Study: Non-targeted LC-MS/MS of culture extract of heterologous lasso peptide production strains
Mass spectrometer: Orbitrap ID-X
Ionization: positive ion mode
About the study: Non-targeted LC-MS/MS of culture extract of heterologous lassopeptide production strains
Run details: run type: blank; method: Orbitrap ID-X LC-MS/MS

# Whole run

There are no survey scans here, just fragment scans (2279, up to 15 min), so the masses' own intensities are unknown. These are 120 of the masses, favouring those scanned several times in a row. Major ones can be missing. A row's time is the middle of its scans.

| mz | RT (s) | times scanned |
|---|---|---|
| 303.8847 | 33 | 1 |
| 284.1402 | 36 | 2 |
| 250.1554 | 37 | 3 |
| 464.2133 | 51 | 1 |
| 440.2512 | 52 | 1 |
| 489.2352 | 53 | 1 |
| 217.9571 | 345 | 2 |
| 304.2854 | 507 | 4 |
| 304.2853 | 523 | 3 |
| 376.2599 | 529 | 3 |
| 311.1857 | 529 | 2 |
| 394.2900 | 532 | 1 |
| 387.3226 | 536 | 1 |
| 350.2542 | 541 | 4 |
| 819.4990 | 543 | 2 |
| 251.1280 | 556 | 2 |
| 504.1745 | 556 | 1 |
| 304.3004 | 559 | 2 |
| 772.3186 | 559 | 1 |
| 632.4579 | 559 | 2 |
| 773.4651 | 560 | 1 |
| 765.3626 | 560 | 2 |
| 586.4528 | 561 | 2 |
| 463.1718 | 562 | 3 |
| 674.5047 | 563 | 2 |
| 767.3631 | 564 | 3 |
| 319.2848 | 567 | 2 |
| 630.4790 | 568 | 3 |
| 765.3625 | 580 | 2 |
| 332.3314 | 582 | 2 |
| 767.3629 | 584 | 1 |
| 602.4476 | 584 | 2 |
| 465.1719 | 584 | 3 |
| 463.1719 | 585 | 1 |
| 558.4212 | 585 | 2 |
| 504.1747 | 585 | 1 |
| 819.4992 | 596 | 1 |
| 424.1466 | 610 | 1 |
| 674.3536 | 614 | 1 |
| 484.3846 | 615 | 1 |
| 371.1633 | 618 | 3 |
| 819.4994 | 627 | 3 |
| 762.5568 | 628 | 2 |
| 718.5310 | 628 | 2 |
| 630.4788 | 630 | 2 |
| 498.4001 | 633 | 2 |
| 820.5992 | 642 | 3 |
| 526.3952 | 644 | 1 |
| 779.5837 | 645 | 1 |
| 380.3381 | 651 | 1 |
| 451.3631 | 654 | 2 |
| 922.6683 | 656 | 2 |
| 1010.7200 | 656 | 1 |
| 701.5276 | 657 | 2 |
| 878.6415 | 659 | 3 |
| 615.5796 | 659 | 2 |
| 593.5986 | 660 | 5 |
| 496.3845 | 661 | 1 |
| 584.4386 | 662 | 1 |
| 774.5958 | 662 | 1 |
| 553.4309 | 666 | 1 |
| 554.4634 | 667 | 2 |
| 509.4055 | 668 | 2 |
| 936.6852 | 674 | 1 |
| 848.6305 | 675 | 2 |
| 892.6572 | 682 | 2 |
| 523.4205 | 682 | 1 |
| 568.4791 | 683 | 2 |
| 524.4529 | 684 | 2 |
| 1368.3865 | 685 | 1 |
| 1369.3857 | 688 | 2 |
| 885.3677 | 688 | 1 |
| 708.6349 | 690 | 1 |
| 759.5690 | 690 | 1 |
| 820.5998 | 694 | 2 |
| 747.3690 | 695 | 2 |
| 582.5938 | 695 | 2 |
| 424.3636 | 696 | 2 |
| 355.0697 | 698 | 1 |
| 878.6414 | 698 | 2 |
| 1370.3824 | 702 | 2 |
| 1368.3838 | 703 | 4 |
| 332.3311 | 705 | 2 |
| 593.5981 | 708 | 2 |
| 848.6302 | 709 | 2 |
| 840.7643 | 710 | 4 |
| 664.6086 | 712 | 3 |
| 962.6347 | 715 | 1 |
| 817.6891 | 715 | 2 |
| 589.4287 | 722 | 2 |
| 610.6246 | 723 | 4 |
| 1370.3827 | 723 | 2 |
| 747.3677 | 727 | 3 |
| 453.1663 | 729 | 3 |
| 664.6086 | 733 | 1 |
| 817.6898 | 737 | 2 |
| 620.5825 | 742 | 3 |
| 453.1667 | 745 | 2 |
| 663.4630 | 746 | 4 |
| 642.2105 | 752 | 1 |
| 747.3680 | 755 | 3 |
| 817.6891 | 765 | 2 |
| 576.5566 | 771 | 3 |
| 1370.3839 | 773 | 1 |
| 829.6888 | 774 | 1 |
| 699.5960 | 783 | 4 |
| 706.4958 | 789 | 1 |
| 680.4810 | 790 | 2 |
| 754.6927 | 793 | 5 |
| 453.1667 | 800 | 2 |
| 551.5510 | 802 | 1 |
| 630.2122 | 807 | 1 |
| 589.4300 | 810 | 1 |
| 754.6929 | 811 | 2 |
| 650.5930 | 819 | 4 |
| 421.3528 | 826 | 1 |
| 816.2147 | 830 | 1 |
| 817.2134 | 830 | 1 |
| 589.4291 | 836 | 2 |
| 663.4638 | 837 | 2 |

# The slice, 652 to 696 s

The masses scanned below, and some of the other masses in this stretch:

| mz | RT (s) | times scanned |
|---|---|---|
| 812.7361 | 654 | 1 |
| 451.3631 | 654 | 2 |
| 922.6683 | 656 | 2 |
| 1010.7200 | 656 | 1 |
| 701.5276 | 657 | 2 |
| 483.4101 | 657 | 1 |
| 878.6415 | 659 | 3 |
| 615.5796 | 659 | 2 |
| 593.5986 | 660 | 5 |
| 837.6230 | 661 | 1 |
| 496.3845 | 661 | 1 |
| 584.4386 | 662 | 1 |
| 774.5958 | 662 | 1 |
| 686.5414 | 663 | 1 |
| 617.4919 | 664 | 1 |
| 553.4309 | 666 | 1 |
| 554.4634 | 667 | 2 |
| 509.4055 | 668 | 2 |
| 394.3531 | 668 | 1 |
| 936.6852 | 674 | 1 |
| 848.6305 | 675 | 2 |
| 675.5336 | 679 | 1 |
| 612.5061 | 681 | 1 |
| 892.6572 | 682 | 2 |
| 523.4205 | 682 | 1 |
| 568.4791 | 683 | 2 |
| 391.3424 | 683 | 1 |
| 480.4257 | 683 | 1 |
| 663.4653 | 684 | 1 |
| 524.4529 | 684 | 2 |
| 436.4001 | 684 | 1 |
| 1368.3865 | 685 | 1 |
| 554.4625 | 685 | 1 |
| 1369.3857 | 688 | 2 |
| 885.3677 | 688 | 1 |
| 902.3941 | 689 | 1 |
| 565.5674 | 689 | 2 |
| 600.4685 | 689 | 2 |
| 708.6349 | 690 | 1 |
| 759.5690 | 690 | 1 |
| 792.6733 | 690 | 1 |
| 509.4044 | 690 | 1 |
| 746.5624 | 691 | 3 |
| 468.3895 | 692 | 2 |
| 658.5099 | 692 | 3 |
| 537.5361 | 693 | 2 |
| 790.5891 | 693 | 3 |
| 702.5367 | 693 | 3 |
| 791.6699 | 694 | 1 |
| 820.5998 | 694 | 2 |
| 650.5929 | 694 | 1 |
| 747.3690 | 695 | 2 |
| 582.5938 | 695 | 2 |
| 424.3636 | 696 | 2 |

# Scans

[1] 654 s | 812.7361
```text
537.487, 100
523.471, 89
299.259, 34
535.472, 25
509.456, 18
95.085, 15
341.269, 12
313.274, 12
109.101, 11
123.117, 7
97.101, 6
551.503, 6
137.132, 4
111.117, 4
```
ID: Ion formula probably C49H98NO7+.
Peaks:
  95.085: C7H11+
  97.101: C7H13+
  109.101: C8H13+
  111.117: C8H15+
  123.117: C9H15+
  137.132: C10H17+
  341.269: C20H37O4+
  509.456: C32H61O4+
  523.471: C33H63O4+
  537.487: C34H65O4+
  551.503: C35H67O4+

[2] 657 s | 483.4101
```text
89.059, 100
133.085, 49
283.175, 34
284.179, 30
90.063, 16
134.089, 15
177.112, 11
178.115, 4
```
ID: C25H56NO7+; most likely C25H52O7 as [M+NH4]+. No structure assigned. Confidence 0.84. Class: Organooxygen compounds. What was isolated is the M+1 isotope of that ion.

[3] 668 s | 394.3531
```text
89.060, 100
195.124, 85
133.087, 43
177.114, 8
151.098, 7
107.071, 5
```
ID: C21H48NO5+; most likely C21H44O5 as [M+NH4]+. No structure assigned.

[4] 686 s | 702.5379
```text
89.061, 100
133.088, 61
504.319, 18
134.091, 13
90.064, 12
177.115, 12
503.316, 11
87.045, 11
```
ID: Ion formula probably C35H76NO12+.

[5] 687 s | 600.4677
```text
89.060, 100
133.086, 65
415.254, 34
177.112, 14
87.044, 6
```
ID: [M+NH4]+ of C30H62O10; probably Polidocanol, CCCCCCCCCCCCOCCOCCOCCOCCOCCOCCOCCOCCOCCO or a near isomer. Confidence 0.86. Class: Organooxygen compounds.
Peaks:
  87.044: C4H7O2+
  89.060: C4H9O2+

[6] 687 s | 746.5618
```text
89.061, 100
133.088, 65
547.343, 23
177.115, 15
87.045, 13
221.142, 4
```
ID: Ion formula probably C37H80NO13+.

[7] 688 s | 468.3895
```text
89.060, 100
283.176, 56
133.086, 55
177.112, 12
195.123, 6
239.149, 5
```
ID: C24H54NO7+; most likely C24H50O7 as [M+NH4]+. No structure assigned. Confidence 0.84. Class: Organooxygen compounds.
Peaks:
  195.123: C8H19O5+
  239.149: C10H23O6+
  283.176: C12H27O7+
Possible structures for C24H50O7 [M+NH4]+ (probability):
  38% Hexaethylene glycol monododecyl ether, CCCCCCCCCCCCOCCOCCOCCOCCOCCOCCO
  5% CCCCCCCCCCC(C)OCCOCCOCCOCCOCCOCCO (in silico)
  57% none of these

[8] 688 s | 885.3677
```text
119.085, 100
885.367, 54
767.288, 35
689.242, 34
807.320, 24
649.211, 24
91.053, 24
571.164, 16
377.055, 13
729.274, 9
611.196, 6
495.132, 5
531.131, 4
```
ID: [M+H]+ of C53H58O8P2; best candidate, uncertain: CC(C)(c1ccccc1)c1ccc(OP2(=O)OCC3(CO2)COP(=O)(Oc2ccc(C(C)(C)c4ccccc4)cc2C(C)(C)c2ccccc2)OC3)c(C(C)(C)c2ccccc2)c1. Confidence 0.70.
Peaks:
  91.053: C7H7+
  119.085: C9H11+
  377.055: C14H19O8P2+
  495.132: C23H29O8P2+
  531.131: C26H29O8P2+
  689.242: C38H43O8P2+
  729.274: C41H47O8P2+
  807.320: C47H53O8P2+ (C6H6 lost)
  885.367: C53H59O8P2+ (precursor)
Possible structures for C53H58O8P2 [M+H]+ (probability):
  70% CC(C)(c1ccccc1)c1ccc(OP2(=O)OCC3(CO2)COP(=O)(Oc2ccc(C(C)(C)c4ccccc4)cc2C(C)(C)c2ccccc2)OC3)c(C(C)(C)c2ccccc2)c1
  30% none of these

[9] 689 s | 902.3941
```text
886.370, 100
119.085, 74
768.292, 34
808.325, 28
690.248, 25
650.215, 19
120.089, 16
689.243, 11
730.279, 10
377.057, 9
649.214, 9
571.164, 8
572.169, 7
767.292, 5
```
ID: Elutes with scan 8, and the two masses fit one molecule, C53H58O8P2, as [M+H]+ there and [M+NH4]+ here. The ion is then C53H62NO8P2+.

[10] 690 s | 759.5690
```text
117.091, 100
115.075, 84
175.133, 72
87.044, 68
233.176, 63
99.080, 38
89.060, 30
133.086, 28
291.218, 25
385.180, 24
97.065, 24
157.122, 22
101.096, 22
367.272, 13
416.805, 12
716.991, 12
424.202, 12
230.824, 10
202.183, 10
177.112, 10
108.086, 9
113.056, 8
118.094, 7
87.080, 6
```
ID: Fragments with one fitting formula: 157.122 C9H17O2+, 117.091 C6H13O2+, 115.075 C6H11O2+, 101.096 C6H13O+, 99.080 C6H11O+, 97.065 C6H9O+, 89.060 C4H9O2+, 87.080 C5H11O+, 87.044 C4H7O2+. Often a marker: 89.060 (polyethylene glycol unit); isomers are possible.

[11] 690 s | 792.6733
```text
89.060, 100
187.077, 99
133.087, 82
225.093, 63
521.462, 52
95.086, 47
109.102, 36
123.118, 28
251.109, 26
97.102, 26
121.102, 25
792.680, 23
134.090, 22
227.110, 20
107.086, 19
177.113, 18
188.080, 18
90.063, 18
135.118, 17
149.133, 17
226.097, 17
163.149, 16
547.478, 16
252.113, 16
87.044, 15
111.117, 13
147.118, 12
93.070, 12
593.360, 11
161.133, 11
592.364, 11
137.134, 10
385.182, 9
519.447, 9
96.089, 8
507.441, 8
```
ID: Ion formula probably C48H90NO7+. This spectrum alone may not be enough to confirm it.

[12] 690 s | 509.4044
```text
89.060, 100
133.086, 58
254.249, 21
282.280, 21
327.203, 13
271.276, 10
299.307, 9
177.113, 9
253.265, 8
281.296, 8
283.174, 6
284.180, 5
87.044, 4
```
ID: Fragments with one fitting formula: 89.060 C4H9O2+. Often a marker: 89.060 (polyethylene glycol unit); isomers are possible. Tentative formulas, best first: C27H57O8+, score 0.14.

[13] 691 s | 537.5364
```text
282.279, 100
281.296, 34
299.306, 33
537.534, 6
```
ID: Tentatively N-[2-(hexadecanoylamino)ethyl]hexadecanamide, CCCCCCCCCCCCCCCC(=O)NCCNC(=O)CCCCCCCCCCCCCCC or a related isomer (C34H68N2O2, [M+H]+). Confidence 0.57.
Peaks:
  282.279: C18H36NO+
  537.534: C34H69N2O2+ (precursor)

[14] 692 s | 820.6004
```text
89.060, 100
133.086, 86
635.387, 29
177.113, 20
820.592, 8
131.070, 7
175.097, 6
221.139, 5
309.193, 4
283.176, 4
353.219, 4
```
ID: Ion formula probably C40H86NO15+. This spectrum alone may not be enough to confirm it. Confidence 0.68.
Peaks:
  89.060: C4H9O2+
  131.070: C6H11O3+
  820.592: C40H86NO15+ (precursor)

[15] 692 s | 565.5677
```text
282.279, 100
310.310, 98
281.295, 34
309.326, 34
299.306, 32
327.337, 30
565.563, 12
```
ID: [M+H]+ of C36H72N2O2; probably N-[2-(hexadecanoylamino)ethyl]octadecanamide, CCCCCCCCCCCCCCCCCC(=O)NCCNC(=O)CCCCCCCCCCCCCCC or a near isomer. Confidence 0.73. Class: Fatty Acyls.
Peaks:
  281.295: C18H37N2+
  282.279: C18H36NO+
  299.306: C18H39N2O+
  309.326: C20H41N2+
  310.310: C20H40NO+
  327.337: C20H43N2O+
  565.563: C36H73N2O2+ (precursor)

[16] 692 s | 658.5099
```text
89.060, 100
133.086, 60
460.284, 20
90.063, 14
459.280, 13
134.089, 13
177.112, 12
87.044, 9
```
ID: C33H72NO11+; most likely C33H68O11 as [M+NH4]+. No structure assigned. Confidence 0.75. Class: Organooxygen compounds.
Peaks:
  87.044: C4H7O2+
  89.060: C4H9O2+
  459.280: C20H43O11+
Possible structures for C33H68O11 [M+NH4]+ (probability):
  21% CCCCCCCCCCCC(C)OCCOCCOCCOCCOCCOCCOCCOCCOCCOCCO
  17% C13-Alcohol-10-ethoxylate, CCCCCCCCCCCCCOCCOCCOCCOCCOCCOCCOCCOCCOCCOCCO
  62% none of these

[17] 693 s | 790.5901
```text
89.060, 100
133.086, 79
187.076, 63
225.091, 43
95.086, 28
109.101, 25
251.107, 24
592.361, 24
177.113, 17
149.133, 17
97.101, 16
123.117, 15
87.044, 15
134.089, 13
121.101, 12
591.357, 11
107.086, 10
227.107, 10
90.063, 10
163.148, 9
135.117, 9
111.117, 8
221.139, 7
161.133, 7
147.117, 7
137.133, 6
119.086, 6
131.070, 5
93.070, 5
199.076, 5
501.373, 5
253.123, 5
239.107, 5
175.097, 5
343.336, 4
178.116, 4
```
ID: C39H84NO14+; most likely C39H80O14 as [M+NH4]+. No structure assigned. This scan alone may not settle the call. Confidence 0.72.
Peaks:
  87.044: C4H7O2+
  89.060: C4H9O2+
  93.070: C7H9+
  95.086: C7H11+
  97.101: C7H13+
  107.086: C8H11+
  109.101: C8H13+
  111.117: C8H15+
  119.086: C9H11+
  121.101: C9H13+
  123.117: C9H15+
  131.070: C6H11O3+
  135.117: C10H15+
  137.133: C10H17+
  147.117: C11H15+
  149.133: C11H17+
  161.133: C12H17+
  163.148: C12H19+
  175.097: C8H15O4+
  187.076: C12H11O2+
  225.091: C15H13O2+
  227.107: C15H15O2+
  251.107: C17H15O2+
  253.123: C17H17O2+
  591.357: C26H55O14+
Possible structures for C39H80O14 [M+NH4]+ (probability):
  22% CCCCCCCCCCCCCOCCOCCOCCOCCOCCOCCOCCOCCOCCOCCOCCOCCOCCO
  3% CCCCCCCCCCCC(C)OCCOCCOCCOCCOCCOCCOCCOCCOCCOCCOCCOCCOCCO (in silico)
  3% CC(C)CCCCCCCCCCOCCOCCOCCOCCOCCOCCOCCOCCOCCOCCOCCOCCOCCO
  72% none of these

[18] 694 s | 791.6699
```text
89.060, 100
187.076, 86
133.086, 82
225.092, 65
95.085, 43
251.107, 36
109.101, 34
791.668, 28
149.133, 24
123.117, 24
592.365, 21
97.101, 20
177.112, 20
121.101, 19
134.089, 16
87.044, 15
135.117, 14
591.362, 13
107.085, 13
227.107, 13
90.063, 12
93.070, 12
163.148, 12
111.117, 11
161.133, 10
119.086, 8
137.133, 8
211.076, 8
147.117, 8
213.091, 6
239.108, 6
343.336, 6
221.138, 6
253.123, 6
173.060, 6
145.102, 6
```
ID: Fragments with one fitting formula: 149.133 C11H17+, 147.117 C11H15+, 137.133 C10H17+, 135.117 C10H15+, 123.117 C9H15+, 121.101 C9H13+, 119.086 C9H11+, 111.117 C8H15+, 109.101 C8H13+, 107.085 C8H11+, 97.101 C7H13+, 95.085 C7H11+, 93.070 C7H9+, 89.060 C4H9O2+, 87.044 C4H7O2+. Often a marker: 89.060 (polyethylene glycol unit); isomers are possible.

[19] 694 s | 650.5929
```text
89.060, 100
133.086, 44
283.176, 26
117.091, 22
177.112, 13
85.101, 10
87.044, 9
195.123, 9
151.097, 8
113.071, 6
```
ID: Ion formula probably C37H80NO7+. Confidence 0.57.
Peaks:
  85.101: C6H13+
  87.044: C4H7O2+
  117.091: C6H13O2+
  151.097: C6H15O4+
  195.123: C8H19O5+
Possible structures for C37H76O7 [M+NH4]+ (probability):
  21% CCCCCCCCCCCCCCCCCCCCCCCCCOCCOCCOCCOCCOCCOCCO (in silico)
  79% none of these

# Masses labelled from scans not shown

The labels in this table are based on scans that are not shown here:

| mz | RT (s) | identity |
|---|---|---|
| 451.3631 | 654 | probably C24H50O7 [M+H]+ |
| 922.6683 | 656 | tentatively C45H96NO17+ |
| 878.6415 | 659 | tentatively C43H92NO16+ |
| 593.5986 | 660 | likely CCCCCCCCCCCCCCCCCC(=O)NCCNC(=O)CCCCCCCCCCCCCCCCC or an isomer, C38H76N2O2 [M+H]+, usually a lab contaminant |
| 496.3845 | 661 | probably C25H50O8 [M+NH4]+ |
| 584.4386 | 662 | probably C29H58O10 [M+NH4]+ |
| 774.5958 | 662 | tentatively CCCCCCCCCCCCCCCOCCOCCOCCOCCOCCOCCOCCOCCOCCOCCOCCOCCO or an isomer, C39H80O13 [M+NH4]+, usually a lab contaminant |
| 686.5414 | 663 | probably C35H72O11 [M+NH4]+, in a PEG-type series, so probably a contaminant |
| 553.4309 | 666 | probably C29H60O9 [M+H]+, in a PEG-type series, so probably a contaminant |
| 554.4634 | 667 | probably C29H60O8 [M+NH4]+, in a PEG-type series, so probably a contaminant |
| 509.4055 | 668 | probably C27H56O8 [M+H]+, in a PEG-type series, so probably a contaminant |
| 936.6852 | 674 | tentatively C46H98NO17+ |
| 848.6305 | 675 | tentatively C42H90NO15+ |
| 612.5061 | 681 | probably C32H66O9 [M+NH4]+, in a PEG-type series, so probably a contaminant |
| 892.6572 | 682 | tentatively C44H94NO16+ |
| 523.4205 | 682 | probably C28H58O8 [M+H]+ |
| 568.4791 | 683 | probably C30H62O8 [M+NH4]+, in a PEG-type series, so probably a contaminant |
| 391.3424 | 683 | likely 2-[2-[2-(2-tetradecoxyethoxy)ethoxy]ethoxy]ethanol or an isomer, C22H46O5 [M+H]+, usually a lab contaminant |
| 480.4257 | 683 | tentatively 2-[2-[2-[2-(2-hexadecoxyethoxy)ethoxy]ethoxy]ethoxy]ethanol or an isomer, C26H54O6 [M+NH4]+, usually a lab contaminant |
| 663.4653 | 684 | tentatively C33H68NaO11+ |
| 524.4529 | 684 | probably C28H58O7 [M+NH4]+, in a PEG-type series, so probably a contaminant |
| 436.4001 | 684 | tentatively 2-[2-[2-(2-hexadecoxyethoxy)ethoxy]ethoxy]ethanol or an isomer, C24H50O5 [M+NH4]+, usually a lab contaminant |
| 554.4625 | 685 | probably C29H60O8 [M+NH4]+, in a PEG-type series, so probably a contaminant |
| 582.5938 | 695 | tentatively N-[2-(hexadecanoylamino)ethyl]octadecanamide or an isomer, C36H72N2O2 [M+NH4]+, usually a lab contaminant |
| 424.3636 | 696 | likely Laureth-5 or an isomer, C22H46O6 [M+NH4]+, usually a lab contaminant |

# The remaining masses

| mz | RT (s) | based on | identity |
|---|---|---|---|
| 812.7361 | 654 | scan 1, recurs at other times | tentatively C49H98NO7+ (perhaps background, or a peak's tail) |
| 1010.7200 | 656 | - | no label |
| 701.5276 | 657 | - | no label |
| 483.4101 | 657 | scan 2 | perhaps an isotope peak of C25H56NO7+ |
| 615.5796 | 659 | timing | probably [M+Na]+ of the molecule that gives 593.5986 (C38H76N2O2), usually a lab contaminant |
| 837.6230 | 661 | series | probably a PEG-type polymer or detergent, in a series with steps of C2H4O |
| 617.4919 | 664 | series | probably a PEG-type polymer or detergent, in a series with steps of C2H4O |
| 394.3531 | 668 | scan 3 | probably C21H44O5 [M+NH4]+ |
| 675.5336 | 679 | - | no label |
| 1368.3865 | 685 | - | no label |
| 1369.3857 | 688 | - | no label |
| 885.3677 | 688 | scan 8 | tentatively CC(C)(c1ccccc1)c1ccc(OP2(=O)OCC3(CO2)COP(=O)(Oc2ccc(C(C)(C)c4ccccc4)cc2C(C)(C)c2ccccc2)OC3)c(C(C)(C)c2ccccc2)c1, C53H58O8P2 [M+H]+, usually a lab contaminant |
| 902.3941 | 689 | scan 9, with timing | probably [M+NH4]+ of the molecule that gives 885.3677 (C53H58O8P2), usually a lab contaminant |
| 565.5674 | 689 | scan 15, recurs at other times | likely N-[2-(hexadecanoylamino)ethyl]octadecanamide or an isomer, C36H72N2O2 [M+H]+, usually a lab contaminant (perhaps background, or a peak's tail) |
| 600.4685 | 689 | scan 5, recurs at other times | likely Polidocanol or an isomer, C30H62O10 [M+NH4]+, usually a lab contaminant (perhaps background, or a peak's tail) |
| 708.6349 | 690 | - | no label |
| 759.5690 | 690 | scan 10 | no label |
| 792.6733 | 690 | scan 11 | tentatively C48H90NO7+ |
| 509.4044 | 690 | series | probably a PEG-type polymer or detergent, in a series with steps of C2H4O |
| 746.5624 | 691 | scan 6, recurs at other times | tentatively C37H80NO13+ (perhaps background, or a peak's tail) |
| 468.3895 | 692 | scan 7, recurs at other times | probably C24H50O7 [M+NH4]+ (perhaps background, or a peak's tail) |
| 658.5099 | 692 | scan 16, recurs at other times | probably C33H68O11 [M+NH4]+ (perhaps background, or a peak's tail) |
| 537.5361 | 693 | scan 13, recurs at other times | tentatively N-[2-(hexadecanoylamino)ethyl]hexadecanamide or an isomer, C34H68N2O2 [M+H]+, usually a lab contaminant (perhaps background, or a peak's tail) |
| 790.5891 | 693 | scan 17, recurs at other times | probably C39H80O14 [M+NH4]+ (perhaps background, or a peak's tail) |
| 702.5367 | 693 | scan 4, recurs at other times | tentatively C35H76NO12+ (perhaps background, or a peak's tail) |
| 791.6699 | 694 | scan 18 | no label |
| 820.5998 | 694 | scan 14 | tentatively C40H86NO15+ |
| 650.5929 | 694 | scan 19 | tentatively C37H80NO7+ |
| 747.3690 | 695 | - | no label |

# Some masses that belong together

- At 660 s, 2 masses probably come from one molecule, likely CCCCCCCCCCCCCCCCCC(=O)NCCNC(=O)CCCCCCCCCCCCCCCCC or an isomer (C38H76N2O2), usually a lab contaminant: 593.5986 [M+H]+ and 615.5796 [M+Na]+.
- At 688 s, 2 masses probably come from one molecule, tentatively CC(C)(c1ccccc1)c1ccc(OP2(=O)OCC3(CO2)COP(=O)(Oc2ccc(C(C)(C)c4ccccc4)cc2C(C)(C)c2ccccc2)OC3)c(C(C)(C)c2ccccc2)c1 (C53H58O8P2), usually a lab contaminant: 885.3677 [M+H]+ and 902.3941 [M+NH4]+.